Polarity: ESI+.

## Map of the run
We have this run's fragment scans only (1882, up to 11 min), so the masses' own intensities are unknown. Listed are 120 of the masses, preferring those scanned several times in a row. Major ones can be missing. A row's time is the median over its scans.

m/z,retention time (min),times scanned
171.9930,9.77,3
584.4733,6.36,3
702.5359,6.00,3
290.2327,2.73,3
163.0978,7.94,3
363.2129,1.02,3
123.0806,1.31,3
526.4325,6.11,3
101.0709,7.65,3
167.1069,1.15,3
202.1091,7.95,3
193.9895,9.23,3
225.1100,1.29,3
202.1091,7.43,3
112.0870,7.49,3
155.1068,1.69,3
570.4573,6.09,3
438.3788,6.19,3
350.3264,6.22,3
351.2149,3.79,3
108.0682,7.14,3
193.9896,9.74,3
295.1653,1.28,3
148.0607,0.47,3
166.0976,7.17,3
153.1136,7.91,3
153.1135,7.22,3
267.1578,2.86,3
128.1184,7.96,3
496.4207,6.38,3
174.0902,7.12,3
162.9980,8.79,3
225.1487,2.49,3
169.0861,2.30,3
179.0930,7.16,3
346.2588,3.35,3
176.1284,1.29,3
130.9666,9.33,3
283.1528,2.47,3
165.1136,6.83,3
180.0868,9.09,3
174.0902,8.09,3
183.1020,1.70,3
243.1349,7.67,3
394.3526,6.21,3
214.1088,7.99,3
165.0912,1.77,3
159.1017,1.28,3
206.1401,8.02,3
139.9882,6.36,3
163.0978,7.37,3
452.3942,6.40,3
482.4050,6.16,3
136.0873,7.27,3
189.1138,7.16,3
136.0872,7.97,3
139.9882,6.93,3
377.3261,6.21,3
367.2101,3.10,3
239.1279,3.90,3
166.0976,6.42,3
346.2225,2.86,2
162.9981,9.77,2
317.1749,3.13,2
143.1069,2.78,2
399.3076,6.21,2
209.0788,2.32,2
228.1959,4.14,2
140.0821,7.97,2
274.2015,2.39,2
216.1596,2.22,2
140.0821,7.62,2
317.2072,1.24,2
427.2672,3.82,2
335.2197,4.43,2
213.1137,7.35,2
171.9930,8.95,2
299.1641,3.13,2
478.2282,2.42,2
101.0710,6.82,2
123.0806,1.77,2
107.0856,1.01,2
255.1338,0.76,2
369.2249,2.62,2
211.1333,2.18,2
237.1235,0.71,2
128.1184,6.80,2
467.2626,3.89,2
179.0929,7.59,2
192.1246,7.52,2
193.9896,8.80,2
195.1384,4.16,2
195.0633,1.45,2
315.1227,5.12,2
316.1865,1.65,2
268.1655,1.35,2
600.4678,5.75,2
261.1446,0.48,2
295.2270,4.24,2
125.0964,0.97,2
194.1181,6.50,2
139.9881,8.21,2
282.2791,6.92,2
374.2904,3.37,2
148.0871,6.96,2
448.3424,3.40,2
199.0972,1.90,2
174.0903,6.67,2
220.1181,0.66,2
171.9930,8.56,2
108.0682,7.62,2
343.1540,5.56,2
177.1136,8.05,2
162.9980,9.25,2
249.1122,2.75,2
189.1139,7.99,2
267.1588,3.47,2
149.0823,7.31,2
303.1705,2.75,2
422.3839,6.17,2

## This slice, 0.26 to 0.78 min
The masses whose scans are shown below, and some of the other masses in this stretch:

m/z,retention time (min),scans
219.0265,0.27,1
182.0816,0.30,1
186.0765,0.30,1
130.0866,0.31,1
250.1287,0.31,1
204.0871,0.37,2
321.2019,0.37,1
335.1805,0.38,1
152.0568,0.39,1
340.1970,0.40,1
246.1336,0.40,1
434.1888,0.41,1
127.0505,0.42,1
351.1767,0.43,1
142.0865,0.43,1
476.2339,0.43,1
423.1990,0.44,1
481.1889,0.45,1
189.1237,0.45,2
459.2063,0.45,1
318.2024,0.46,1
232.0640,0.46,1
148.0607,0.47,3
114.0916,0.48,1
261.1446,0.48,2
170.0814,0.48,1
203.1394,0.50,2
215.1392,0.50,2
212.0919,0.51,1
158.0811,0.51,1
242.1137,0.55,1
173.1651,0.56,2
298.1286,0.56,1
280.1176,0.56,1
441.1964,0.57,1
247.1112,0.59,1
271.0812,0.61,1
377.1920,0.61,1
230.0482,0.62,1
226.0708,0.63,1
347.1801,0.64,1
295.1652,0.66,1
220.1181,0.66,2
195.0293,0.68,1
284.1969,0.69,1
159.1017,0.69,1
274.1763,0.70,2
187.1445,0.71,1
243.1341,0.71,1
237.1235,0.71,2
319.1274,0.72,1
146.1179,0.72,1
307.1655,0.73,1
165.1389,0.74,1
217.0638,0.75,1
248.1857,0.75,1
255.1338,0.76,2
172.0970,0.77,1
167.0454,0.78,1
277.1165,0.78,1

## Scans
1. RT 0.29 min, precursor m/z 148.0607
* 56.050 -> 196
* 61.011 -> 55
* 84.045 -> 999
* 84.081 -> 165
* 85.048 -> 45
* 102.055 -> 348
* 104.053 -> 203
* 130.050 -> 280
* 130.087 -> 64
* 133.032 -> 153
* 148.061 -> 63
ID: Composition C5H10NO4+; not identified further. Confidence 1.00. Class: Carboxylic acids and derivatives.
Fragment ions:
  56.050: C3H6N+ loss of C2H4O4
  84.045: C4H6NO+ loss of CH2O2 + H2O
  102.055: C4H8NO2+ loss of CH2O2
  130.050: C5H8NO3+ loss of H2O
  148.061: C5H10NO4+ precursor

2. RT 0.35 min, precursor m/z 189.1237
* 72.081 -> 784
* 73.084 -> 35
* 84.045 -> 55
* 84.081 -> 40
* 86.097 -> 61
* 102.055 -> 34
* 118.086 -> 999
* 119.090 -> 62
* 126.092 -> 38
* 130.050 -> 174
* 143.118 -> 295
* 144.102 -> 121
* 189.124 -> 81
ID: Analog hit: Gly-Val | CC(C)C(NC(=O)CN)C(=O)O | [M+H]+ | delta +14.0157 | +CH2. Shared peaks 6, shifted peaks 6. So [M+H]+ of C8H16N2O3. Probably one more CH2 (methylated form or homolog); the site is not known. The link is tentative.
Fragment ions:
  72.081: C4H10N+
  84.045: C4H6NO+
  84.081: C5H10N+
  86.097: C5H12N+
  118.086: C5H12NO2+ loss of C3H5NO
  143.118: C7H15N2O+ loss of CH2O2
  144.102: C7H14NO2+ loss of CH3NO
  189.124: C8H17N2O3+ precursor

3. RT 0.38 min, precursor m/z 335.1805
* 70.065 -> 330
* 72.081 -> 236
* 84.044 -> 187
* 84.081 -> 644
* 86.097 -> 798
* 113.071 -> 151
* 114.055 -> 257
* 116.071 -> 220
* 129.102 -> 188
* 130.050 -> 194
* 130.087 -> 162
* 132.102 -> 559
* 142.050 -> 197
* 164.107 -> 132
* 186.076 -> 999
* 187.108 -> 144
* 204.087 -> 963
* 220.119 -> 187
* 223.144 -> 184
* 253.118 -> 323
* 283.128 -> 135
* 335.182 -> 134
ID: Mass differences fit C8H13NO5 to 132.102. By mass alone: 164.107 C10H14NO+, 142.050 C6H8NO3+, 132.102 C6H14NO2+, 130.087 C6H12NO2+, 130.050 C5H8NO3+, 129.102 C6H13N2O+, 116.071 C5H10NO2+, 114.055 C5H8NO2+, 113.071 C5H9N2O+, 86.097 C5H12N+, 84.081 C5H10N+, 84.044 C4H6NO+, 72.081 C4H10N+, 70.065 C4H8N+. Ranked ion formulas (unconfirmed): C14H27N2O7+, score 0.25. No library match.

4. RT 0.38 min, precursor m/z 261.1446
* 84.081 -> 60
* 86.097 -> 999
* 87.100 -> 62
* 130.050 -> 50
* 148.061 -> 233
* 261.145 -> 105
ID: Level 2: Leu-Glu | C11H20N2O5 | [M+H]+ | CC(C)CC(N)C(=O)NC(CCC(=O)O)C(=O)O Stereochemistry is not determined. Compound class: Organic acids and derivatives / Carboxylic acids and derivatives.
Fragment ions:
  84.081: C5H10N+
  86.097: C5H12N+
  130.050: C5H8NO3+
  148.061: C5H10NO4+
  261.145: C11H21N2O5+ precursor

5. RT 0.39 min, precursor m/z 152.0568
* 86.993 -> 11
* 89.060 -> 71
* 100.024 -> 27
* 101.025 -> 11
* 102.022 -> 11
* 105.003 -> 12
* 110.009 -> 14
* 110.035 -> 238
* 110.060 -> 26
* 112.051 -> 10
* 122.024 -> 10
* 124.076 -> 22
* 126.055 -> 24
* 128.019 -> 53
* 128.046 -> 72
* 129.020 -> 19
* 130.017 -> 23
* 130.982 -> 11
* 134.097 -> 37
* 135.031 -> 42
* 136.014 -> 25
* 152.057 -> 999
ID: Composition C5H6N5O+; not identified further.

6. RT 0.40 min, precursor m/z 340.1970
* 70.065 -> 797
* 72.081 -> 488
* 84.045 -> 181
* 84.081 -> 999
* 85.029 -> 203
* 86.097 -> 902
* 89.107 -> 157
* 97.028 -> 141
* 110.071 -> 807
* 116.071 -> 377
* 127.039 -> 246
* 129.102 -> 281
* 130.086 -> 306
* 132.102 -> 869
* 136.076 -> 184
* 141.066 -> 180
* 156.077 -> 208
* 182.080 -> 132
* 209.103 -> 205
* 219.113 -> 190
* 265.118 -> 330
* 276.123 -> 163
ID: By mass alone: 156.077 C6H10N3O2+, 141.066 C6H9N2O2+, 136.076 C8H10NO+, 132.102 C6H14NO2+, 130.086 C6H12NO2+, 129.102 C6H13N2O+, 127.039 C6H7O3+, 116.071 C5H10NO2+, 110.071 C5H8N3+, 97.028 C5H5O2+, 89.107 C4H13N2+, 86.097 C5H12N+, 85.029 C4H5O2+, 84.081 C5H10N+, 84.045 C4H6NO+, 72.081 C4H10N+, 70.065 C4H8N+. Ranked ion formulas (unconfirmed): C14H30NO8+, score 0.22. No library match.

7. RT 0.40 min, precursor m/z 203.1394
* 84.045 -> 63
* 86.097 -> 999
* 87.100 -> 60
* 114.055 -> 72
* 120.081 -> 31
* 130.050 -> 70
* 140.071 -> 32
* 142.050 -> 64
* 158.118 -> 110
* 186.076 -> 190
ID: C9H19N2O3+; most likely C9H18N2O3 as [M+H]+. No structure assigned. Confidence 0.96. Class: Carboxylic acids and derivatives.
Fragment ions:
  84.045: C4H6NO+
  86.097: C5H12N+
  114.055: C5H8NO2+ loss of C4H11NO
  130.050: C5H8NO3+ loss of C4H11N
  158.118: C8H16NO2+ loss of CH3NO
Possible structures for C9H18N2O3 [M+H]+ (probability):
  Leu-ala, CC(C)CC(N)C(=O)NC(C)C(=O)O 0.22
  H-ile-ala-oh, CCC(C)C(N)C(=O)NC(C)C(=O)O 0.06
  not listed 0.72

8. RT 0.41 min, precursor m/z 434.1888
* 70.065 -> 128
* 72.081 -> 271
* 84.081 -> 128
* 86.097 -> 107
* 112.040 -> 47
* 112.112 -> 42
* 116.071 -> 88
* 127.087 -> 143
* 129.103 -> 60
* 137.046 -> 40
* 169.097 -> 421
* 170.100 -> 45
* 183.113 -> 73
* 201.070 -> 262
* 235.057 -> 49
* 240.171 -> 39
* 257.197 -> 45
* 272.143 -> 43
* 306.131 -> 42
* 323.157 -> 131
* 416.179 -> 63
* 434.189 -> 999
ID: C17H32N5O4S2+; most likely C17H31N5O4S2 as [M+H]+. No structure assigned. Confidence 0.84. Class: Carboxylic acids and derivatives.
Fragment ions:
  70.065: C4H8N+
  72.081: C4H10N+
  84.081: C5H10N+
  86.097: C5H12N+
  112.040: C5H6NO2+
  112.112: C7H14N+
  116.071: C5H10NO2+
  127.087: C6H11N2O+
  129.103: C6H13N2O+
  169.097: C8H13N2O2+
  183.113: C9H15N2O2+
  240.171: C12H22N3O2+
  257.197: C12H25N4O2+
  272.143: C12H22N3O2S+
  306.131: C12H24N3O2S2+
  323.157: C12H27N4O2S2+
  416.179: C17H30N5O3S2+ loss of H2O
  434.189: C17H32N5O4S2+ precursor

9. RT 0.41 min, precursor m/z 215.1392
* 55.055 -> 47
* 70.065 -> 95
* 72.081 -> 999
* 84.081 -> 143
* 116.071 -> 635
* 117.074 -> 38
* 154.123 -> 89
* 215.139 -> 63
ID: [M+H]+, C10H18N2O3, O=C(C(N)C(C)C)N1CCCC1C(=O)O, Valylproline [level 2]. Compound class: Organic acids and derivatives > Carboxylic acids and derivatives.
Fragment ions:
  55.055: C4H7+
  70.065: C4H8N+ pyrrolinium (proline/pyrrolidine immonium)
  72.081: C4H10N+ valine immonium
  84.081: C5H10N+
  116.071: C5H10NO2+ (piece *N1CCCC1C(=O)O)
  215.139: C10H19N2O3+ precursor

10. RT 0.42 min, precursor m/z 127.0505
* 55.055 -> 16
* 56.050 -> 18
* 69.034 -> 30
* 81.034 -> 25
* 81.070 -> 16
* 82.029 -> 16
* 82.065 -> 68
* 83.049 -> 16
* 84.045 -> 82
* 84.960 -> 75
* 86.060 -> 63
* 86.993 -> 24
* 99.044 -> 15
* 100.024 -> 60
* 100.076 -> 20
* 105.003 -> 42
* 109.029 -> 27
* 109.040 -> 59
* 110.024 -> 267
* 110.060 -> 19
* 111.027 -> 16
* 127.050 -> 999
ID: [M+H]+ of C5H6N2O2; best candidate, uncertain: Thymine, Cc1cnc(O)nc1O. Confidence 0.67. Class: Diazines.
Fragment ions:
  55.055: C4H7+ loss of CN2O2
  56.050: C3H6N+ loss of C2HNO2
  69.034: C4H5O+ loss of CH2N2O
  82.029: C4H4NO+ loss of CH3NO
  84.045: C4H6NO+ loss of HNCO
  109.040: C5H5N2O+ loss of H2O
  110.024: C5H4NO2+ loss of NH3
  127.050: C5H7N2O2+ precursor
Possible structures for C5H6N2O2 [M+H]+ (probability):
  Thymine, Cc1cnc(O)nc1O 0.67
  not listed 0.33

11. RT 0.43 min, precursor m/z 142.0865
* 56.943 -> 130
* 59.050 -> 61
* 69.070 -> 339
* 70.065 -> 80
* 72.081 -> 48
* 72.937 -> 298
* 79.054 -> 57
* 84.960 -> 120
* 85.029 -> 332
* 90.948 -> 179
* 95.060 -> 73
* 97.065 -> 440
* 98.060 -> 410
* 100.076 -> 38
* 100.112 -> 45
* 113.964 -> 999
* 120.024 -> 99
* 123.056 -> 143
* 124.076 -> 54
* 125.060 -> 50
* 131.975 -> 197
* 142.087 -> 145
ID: Best ion formula, uncertain: C7H12NO2+. Much of the strong signal is not assigned to this ion.

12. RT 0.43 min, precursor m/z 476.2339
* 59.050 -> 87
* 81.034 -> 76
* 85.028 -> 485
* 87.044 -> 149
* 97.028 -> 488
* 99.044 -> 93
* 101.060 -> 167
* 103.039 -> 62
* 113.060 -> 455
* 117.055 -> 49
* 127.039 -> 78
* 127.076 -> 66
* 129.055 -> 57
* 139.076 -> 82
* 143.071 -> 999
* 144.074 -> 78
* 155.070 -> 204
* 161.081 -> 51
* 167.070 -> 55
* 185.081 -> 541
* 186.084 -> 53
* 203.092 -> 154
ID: C18H38NO13+; most likely C18H34O13 as [M+NH4]+. No structure assigned. Confidence 0.88.
Fragment ions:
  59.050: C3H7O+
  81.034: C5H5O+
  85.028: C4H5O2+
  87.044: C4H7O2+
  97.028: C5H5O2+
  99.044: C5H7O2+
  101.060: C5H9O2+
  103.039: C4H7O3+
  113.060: C6H9O2+
  117.055: C5H9O3+
  127.039: C6H7O3+
  127.076: C7H11O2+
  129.055: C6H9O3+
  139.076: C8H11O2+
  143.071: C7H11O3+
  155.070: C8H11O3+
  161.081: C7H13O4+
  167.070: C9H11O3+
  185.081: C9H13O4+
  203.092: C9H15O5+

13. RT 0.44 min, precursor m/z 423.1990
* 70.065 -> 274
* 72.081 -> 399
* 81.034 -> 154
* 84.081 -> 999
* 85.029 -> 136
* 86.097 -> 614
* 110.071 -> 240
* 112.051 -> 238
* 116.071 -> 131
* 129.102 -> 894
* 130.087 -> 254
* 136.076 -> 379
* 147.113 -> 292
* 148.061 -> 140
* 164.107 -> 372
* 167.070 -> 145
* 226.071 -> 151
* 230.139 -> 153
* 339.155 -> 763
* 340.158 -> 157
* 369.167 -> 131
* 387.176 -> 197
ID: Mass differences fit 3 H2O to 369.167. By mass alone: 164.107 C10H14NO+, 147.113 C6H15N2O2+, 136.076 C8H10NO+, 130.087 C6H12NO2+, 129.102 C6H13N2O+, 116.071 C5H10NO2+, 112.051 C4H6N3O+, 110.071 C5H8N3+, 86.097 C5H12N+, 85.029 C4H5O2+, 84.081 C5H10N+, 81.034 C5H5O+, 72.081 C4H10N+, 70.065 C4H8N+. Ranked ion formulas (unconfirmed): C18H27N6O6+, score 0.33. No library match.

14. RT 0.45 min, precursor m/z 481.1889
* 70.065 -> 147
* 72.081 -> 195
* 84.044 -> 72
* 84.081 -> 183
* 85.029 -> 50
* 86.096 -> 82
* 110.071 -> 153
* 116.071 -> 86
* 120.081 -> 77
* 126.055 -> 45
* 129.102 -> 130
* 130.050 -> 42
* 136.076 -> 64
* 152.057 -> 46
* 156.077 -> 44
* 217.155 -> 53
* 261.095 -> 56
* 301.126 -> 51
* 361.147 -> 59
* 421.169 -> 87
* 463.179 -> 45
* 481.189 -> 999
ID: Comes out with scan 12, and the two masses fit one molecule, C18H34O13, as [M+NH4]+ there and [M+Na]+ here. Without that clue: Mass differences fit H2O to 463.179, C2H4O2 to 421.169, C6H12O6 to 301.126. By mass alone: 156.077 C6H10N3O2+, 136.076 C8H10NO+, 130.050 C5H8NO3+, 129.102 C6H13N2O+, 126.055 C6H8NO2+, 120.081 C8H10N+, 116.071 C5H10NO2+, 110.071 C5H8N3+, 86.096 C5H12N+, 85.029 C4H5O2+, 84.081 C5H10N+, 84.044 C4H6NO+, 72.081 C4H10N+, 70.065 C4H8N+. Ranked ion formulas (unconfirmed): C16H29N6O11+, score 0.15. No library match.

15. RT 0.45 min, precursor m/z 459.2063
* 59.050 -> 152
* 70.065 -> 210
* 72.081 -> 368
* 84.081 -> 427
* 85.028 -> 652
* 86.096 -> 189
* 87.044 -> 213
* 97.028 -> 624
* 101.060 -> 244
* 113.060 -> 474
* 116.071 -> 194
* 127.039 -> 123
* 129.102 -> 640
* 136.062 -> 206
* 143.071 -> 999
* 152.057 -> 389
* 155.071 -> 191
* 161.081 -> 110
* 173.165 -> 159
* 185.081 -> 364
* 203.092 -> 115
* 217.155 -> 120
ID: Comes out with scan 12, and together they fit one molecule, C18H34O13, as [M+NH4]+ there and [M+H]+ here. From this scan alone: By mass alone: 155.071 C8H11O3+, 143.071 C7H11O3+, 136.062 C5H6N5+, 129.102 C6H13N2O+, 127.039 C6H7O3+, 116.071 C5H10NO2+, 113.060 C6H9O2+, 101.060 C5H9O2+, 97.028 C5H5O2+, 87.044 C4H7O2+, 86.096 C5H12N+, 85.028 C4H5O2+, 84.081 C5H10N+, 72.081 C4H10N+, 70.065 C4H8N+, 59.050 C3H7O+. Ranked ion formulas (unconfirmed): C23H31N4O4S+, score 0.42. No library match.

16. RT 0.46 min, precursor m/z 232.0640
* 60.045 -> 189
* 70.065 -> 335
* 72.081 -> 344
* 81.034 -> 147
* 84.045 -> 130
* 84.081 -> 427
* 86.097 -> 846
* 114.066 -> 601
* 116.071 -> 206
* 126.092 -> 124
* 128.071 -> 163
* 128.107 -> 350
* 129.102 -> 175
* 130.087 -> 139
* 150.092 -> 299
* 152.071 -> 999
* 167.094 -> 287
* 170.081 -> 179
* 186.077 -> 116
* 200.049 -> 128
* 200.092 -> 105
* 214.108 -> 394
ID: By mass alone: 170.081 C8H12NO3+, 152.071 C8H10NO2+, 150.092 C9H12NO+, 130.087 C6H12NO2+, 128.107 C7H14NO+, 128.071 C6H10NO2+, 126.092 C7H12NO+, 116.071 C5H10NO2+, 86.097 C5H12N+, 84.081 C5H10N+, 84.045 C4H6NO+, 81.034 C5H5O+, 72.081 C4H10N+, 70.065 C4H8N+, 60.045 C2H6NO+. No confident formula. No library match.

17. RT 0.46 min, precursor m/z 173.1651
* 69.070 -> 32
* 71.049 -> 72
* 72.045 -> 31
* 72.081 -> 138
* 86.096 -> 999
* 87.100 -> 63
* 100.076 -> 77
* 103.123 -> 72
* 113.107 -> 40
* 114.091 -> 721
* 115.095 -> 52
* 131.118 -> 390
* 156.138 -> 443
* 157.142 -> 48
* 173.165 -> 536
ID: Composition C9H21N2O+; not identified further. Confidence 1.00. Class: Carboximidic acids and derivatives.
Fragment ions:
  71.049: C4H7O+
  72.081: C4H10N+
  86.096: C5H12N+ loss of C4H9NO
  100.076: C5H10NO+ loss of C4H11N
  103.123: C5H15N2+ loss of C4H6O
  113.107: C6H13N2+ loss of C3H8O
  114.091: C6H12NO+ loss of C3H9N
  131.118: C6H15N2O+ loss of C3H6
  156.138: C9H18NO+ loss of NH3
  173.165: C9H21N2O+ precursor

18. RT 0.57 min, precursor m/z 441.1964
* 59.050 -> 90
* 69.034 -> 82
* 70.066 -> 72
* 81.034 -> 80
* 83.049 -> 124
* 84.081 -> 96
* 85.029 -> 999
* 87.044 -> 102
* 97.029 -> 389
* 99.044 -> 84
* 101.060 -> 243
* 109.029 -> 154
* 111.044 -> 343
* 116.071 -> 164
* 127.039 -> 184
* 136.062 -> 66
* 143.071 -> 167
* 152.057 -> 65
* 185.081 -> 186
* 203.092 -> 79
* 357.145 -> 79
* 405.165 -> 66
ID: Composition C18H33O12+; not identified further. Confidence 0.98.
Fragment ions:
  59.050: C3H7O+
  69.034: C4H5O+
  81.034: C5H5O+
  83.049: C5H7O+
  85.029: C4H5O2+
  87.044: C4H7O2+
  97.029: C5H5O2+
  99.044: C5H7O2+
  101.060: C5H9O2+
  109.029: C6H5O2+
  111.044: C6H7O2+
  127.039: C6H7O3+
  143.071: C7H11O3+
  185.081: C9H13O4+
  203.092: C9H15O5+

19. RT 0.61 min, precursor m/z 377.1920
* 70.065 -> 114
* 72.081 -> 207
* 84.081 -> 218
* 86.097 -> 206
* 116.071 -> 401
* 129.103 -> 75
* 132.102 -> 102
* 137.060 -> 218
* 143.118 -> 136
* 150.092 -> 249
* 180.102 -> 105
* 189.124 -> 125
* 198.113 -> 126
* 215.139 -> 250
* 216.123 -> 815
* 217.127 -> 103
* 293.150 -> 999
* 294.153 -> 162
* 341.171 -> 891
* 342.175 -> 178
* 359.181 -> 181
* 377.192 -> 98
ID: C16H29N2O8+; most likely C16H28N2O8 as [M+H]+. No structure assigned. Confidence 0.88. Class: Carboxylic acids and derivatives.
Fragment ions:
  70.065: C4H8N+
  72.081: C4H10N+
  84.081: C5H10N+
  86.097: C5H12N+
  116.071: C5H10NO2+
  129.103: C6H13N2O+
  132.102: C6H14NO2+
  137.060: C8H9O2+
  143.118: C7H15N2O+
  150.092: C9H12NO+
  180.102: C10H14NO2+
  189.124: C8H17N2O3+
  198.113: C10H16NO3+
  215.139: C10H19N2O3+
  216.123: C10H18NO4+
  293.150: C15H21N2O4+
  341.171: C16H25N2O6+ loss of 2 H2O
  359.181: C16H27N2O7+ loss of H2O
  377.192: C16H29N2O8+ precursor
Possible structures for C16H28N2O8 [M+H]+ (probability):
  CC(C)C(NCC(=O)C(O)C(O)C(O)CO)C(=O)N1CCCC1C(=O)O (in silico) 0.09
  CC(C)C(NCC1(O)OC(CO)C(O)C1O)C(=O)N1CCCC1C(=O)O (in silico) 0.05
  not listed 0.86

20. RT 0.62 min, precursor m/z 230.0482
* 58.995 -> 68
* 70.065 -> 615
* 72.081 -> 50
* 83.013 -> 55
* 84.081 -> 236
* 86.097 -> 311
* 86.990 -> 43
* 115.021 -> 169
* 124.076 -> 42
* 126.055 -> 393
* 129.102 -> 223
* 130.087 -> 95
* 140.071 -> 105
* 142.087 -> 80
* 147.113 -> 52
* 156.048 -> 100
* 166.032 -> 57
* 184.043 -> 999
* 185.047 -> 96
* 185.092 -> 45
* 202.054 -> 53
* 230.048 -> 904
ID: Composition C9H12NO4S+; not identified further. Confidence 0.99. Class: Carboxylic acids and derivatives.
Fragment ions:
  58.995: C2H3S+
  70.065: C4H8N+
  83.013: C4H3O2+
  84.081: C5H10N+
  86.990: C3H3OS+
  115.021: C5H7OS+
  124.076: C7H10NO+
  126.055: C6H8NO2+
  130.087: C6H12NO2+ loss of C3O2S
  140.071: C7H10NO2+ loss of C2H2O2S
  142.087: C7H12NO2+ loss of C2O2S
  156.048: C7H10NOS+ loss of C2H2O3
  166.032: C8H8NOS+ loss of CH2O2 + H2O
  184.043: C8H10NO2S+ loss of CH2O2
  202.054: C8H12NO3S+ loss of CO
  230.048: C9H12NO4S+ precursor

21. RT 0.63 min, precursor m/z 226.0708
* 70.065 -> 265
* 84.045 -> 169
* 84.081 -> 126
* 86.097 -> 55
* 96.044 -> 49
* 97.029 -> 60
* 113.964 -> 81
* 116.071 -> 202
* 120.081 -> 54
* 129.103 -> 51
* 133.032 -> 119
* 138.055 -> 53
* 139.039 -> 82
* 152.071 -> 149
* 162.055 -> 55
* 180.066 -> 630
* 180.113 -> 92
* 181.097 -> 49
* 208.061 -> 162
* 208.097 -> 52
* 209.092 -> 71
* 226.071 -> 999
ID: Composition C10H12NO5+; not identified further. Confidence 0.98.
Fragment ions:
  70.065: C4H8N+
  84.045: C4H6NO+
  96.044: C5H6NO+
  97.029: C5H5O2+
  120.081: C8H10N+
  138.055: C7H8NO2+ loss of C3H4O3
  139.039: C7H7O3+ loss of C3H5NO2
  152.071: C8H10NO2+ loss of C2H2O3
  162.055: C9H8NO2+ loss of CH2O2 + H2O
  180.066: C9H10NO3+ loss of CH2O2
  208.061: C10H10NO4+ loss of H2O
  226.071: C10H12NO5+ precursor

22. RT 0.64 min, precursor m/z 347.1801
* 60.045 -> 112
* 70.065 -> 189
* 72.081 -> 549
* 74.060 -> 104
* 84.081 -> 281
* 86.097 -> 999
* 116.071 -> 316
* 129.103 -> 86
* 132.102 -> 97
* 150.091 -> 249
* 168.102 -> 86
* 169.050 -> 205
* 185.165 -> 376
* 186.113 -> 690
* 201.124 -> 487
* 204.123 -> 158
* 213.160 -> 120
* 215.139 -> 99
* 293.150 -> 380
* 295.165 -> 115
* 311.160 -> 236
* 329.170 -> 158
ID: Best ion formula, uncertain: C15H27N2O7+. A better scan would help confirm this. Confidence 0.72.
Fragment ions:
  60.045: C2H6NO+
  70.065: C4H8N+
  72.081: C4H10N+
  74.060: C3H8NO+
  84.081: C5H10N+
  86.097: C5H12N+
  116.071: C5H10NO2+
  129.103: C6H13N2O+
  132.102: C6H14NO2+
  150.091: C9H12NO+
  168.102: C9H14NO2+
  169.050: C8H9O4+
  185.165: C10H21N2O+
  186.113: C9H16NO3+
  201.124: C9H17N2O3+
  204.123: C9H18NO4+
  213.160: C11H21N2O2+
  215.139: C10H19N2O3+
  293.150: C15H21N2O4+ loss of 3 H2O
  311.160: C15H23N2O5+ loss of 2 H2O
  329.170: C15H25N2O6+ loss of H2O

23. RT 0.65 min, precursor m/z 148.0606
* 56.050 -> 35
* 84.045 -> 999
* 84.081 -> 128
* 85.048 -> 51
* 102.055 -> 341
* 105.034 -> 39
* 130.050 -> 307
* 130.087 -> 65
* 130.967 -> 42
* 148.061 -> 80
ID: Level 2: glutamic acid | C5H9NO4 | [M+H]+ | C(N)(CCC(=O)O)C(=O)O. Compound class: Organic acids and derivatives / Carboxylic acids and derivatives.
Fragment ions:
  56.050: C3H6N+ loss of C2H4O4
  84.045: C4H6NO+ loss of CH2O2 + H2O
  102.055: C4H8NO2+ loss of CH2O2
  130.050: C5H8NO3+ loss of H2O
  148.061: C5H10NO4+ precursor

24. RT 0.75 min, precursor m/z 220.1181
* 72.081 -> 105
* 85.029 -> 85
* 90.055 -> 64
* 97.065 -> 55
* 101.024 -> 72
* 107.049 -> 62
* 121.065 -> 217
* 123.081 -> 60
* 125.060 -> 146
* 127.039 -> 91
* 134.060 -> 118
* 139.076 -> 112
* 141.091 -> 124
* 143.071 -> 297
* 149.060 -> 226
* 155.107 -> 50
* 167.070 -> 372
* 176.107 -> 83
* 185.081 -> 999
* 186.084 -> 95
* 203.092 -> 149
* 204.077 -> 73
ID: C9H18NO5+; most likely C9H14O5 as [M+NH4]+. No structure assigned. Confidence 0.98.
Fragment ions:
  85.029: C4H5O2+
  97.065: C6H9O+
  101.024: C4H5O3+
  107.049: C7H7O+
  121.065: C8H9O+
  123.081: C8H11O+
  125.060: C7H9O2+
  127.039: C6H7O3+
  139.076: C8H11O2+
  141.091: C8H13O2+ loss of CH5NO3
  143.071: C7H11O3+ loss of C2H7NO2
  149.060: C9H9O2+
  167.070: C9H11O3+ loss of 2 H2O + NH3
  185.081: C9H13O4+ loss of H2O + NH3
  203.092: C9H15O5+ loss of NH3
Possible structures for C9H14O5 [M+NH4]+ (probability):
  3-hydroxy-4-(6-oxooxan-2-yl)butanoic acid, O=C(O)CC(O)CC1CCCC(=O)O1 0.04
  4-oxononanedioic acid, O=C(O)CCCCC(=O)CCC(=O)O 0.04
  O=C(O)CCC1CCC(CC(=O)O)O1 (in silico) 0.03
  not listed 0.89

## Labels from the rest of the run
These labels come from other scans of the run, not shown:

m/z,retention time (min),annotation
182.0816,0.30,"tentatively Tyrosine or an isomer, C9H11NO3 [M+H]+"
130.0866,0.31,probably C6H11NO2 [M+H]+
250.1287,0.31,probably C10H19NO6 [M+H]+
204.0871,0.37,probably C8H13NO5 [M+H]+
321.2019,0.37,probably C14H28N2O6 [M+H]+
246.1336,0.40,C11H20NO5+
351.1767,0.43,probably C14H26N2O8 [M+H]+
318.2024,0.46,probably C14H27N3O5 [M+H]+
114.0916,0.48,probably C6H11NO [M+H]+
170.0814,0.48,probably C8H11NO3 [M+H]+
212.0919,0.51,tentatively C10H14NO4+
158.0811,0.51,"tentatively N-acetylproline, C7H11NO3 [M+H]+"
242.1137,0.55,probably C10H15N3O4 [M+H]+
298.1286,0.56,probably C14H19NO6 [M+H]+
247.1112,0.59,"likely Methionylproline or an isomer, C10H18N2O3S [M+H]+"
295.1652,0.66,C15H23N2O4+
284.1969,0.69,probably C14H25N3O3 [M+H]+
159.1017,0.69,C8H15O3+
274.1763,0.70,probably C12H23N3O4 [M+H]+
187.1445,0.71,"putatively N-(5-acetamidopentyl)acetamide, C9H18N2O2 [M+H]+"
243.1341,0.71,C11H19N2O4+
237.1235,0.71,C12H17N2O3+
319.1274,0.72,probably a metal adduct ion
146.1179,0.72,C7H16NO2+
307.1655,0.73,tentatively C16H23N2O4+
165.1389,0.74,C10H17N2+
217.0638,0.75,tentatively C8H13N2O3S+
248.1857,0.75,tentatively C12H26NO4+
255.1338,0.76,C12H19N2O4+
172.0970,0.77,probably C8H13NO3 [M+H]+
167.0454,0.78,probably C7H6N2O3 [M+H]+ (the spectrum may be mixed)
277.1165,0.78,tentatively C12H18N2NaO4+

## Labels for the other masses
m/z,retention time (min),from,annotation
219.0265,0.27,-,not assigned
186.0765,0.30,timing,probably [M+H-H2O]+ of the molecule that gives 204.0871 (C8H13NO5)
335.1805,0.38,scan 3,not assigned
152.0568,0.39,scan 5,probably C5H6N5O+
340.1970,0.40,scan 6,not assigned
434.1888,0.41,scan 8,probably C17H31N5O4S2 [M+H]+
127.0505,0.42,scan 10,"tentatively Thymine, C5H6N2O2 [M+H]+"
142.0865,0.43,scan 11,tentatively C7H12NO2+ (the spectrum may be mixed)
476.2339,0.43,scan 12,probably C18H34O13 [M+NH4]+
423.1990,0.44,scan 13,not assigned
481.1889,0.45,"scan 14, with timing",probably [M+Na]+ of the molecule that gives 476.2339 (C18H34O13)
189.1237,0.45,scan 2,probably C8H16N2O3 [M+H]+
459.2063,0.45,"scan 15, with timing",probably [M+H]+ of the molecule that gives 476.2339 (C18H34O13)
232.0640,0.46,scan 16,not assigned
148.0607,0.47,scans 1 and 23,"putatively glutamic acid, C5H9NO4 [M+H]+"
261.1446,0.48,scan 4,"putatively Leu-Glu or an isomer, C11H20N2O5 [M+H]+"
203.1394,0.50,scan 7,probably C9H18N2O3 [M+H]+
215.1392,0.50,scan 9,"putatively Valylproline, C10H18N2O3 [M+H]+"
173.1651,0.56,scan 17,C9H21N2O+
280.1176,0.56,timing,probably [M+H-H2O]+ of the molecule that gives 298.1286 (C14H19NO6)
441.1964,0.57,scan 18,C18H33O12+
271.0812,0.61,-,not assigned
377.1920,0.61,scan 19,probably C16H28N2O8 [M+H]+
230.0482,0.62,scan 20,C9H12NO4S+
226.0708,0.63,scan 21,C10H12NO5+
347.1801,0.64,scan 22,tentatively C15H27N2O7+
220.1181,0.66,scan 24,probably C9H14O5 [M+NH4]+
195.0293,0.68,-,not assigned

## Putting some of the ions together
- At 0.37 min, 2 masses probably come from one molecule, C8H13NO5: 204.0871 [M+H]+ and 186.0765 [M+H-H2O]+.
- At 0.43 min, 3 masses probably come from one molecule, C18H34O13: 476.2339 [M+NH4]+, 459.2063 [M+H]+ and 481.1889 [M+Na]+.
- At 0.56 min, 2 masses probably come from one molecule, C14H19NO6: 298.1286 [M+H]+ and 280.1176 [M+H-H2O]+.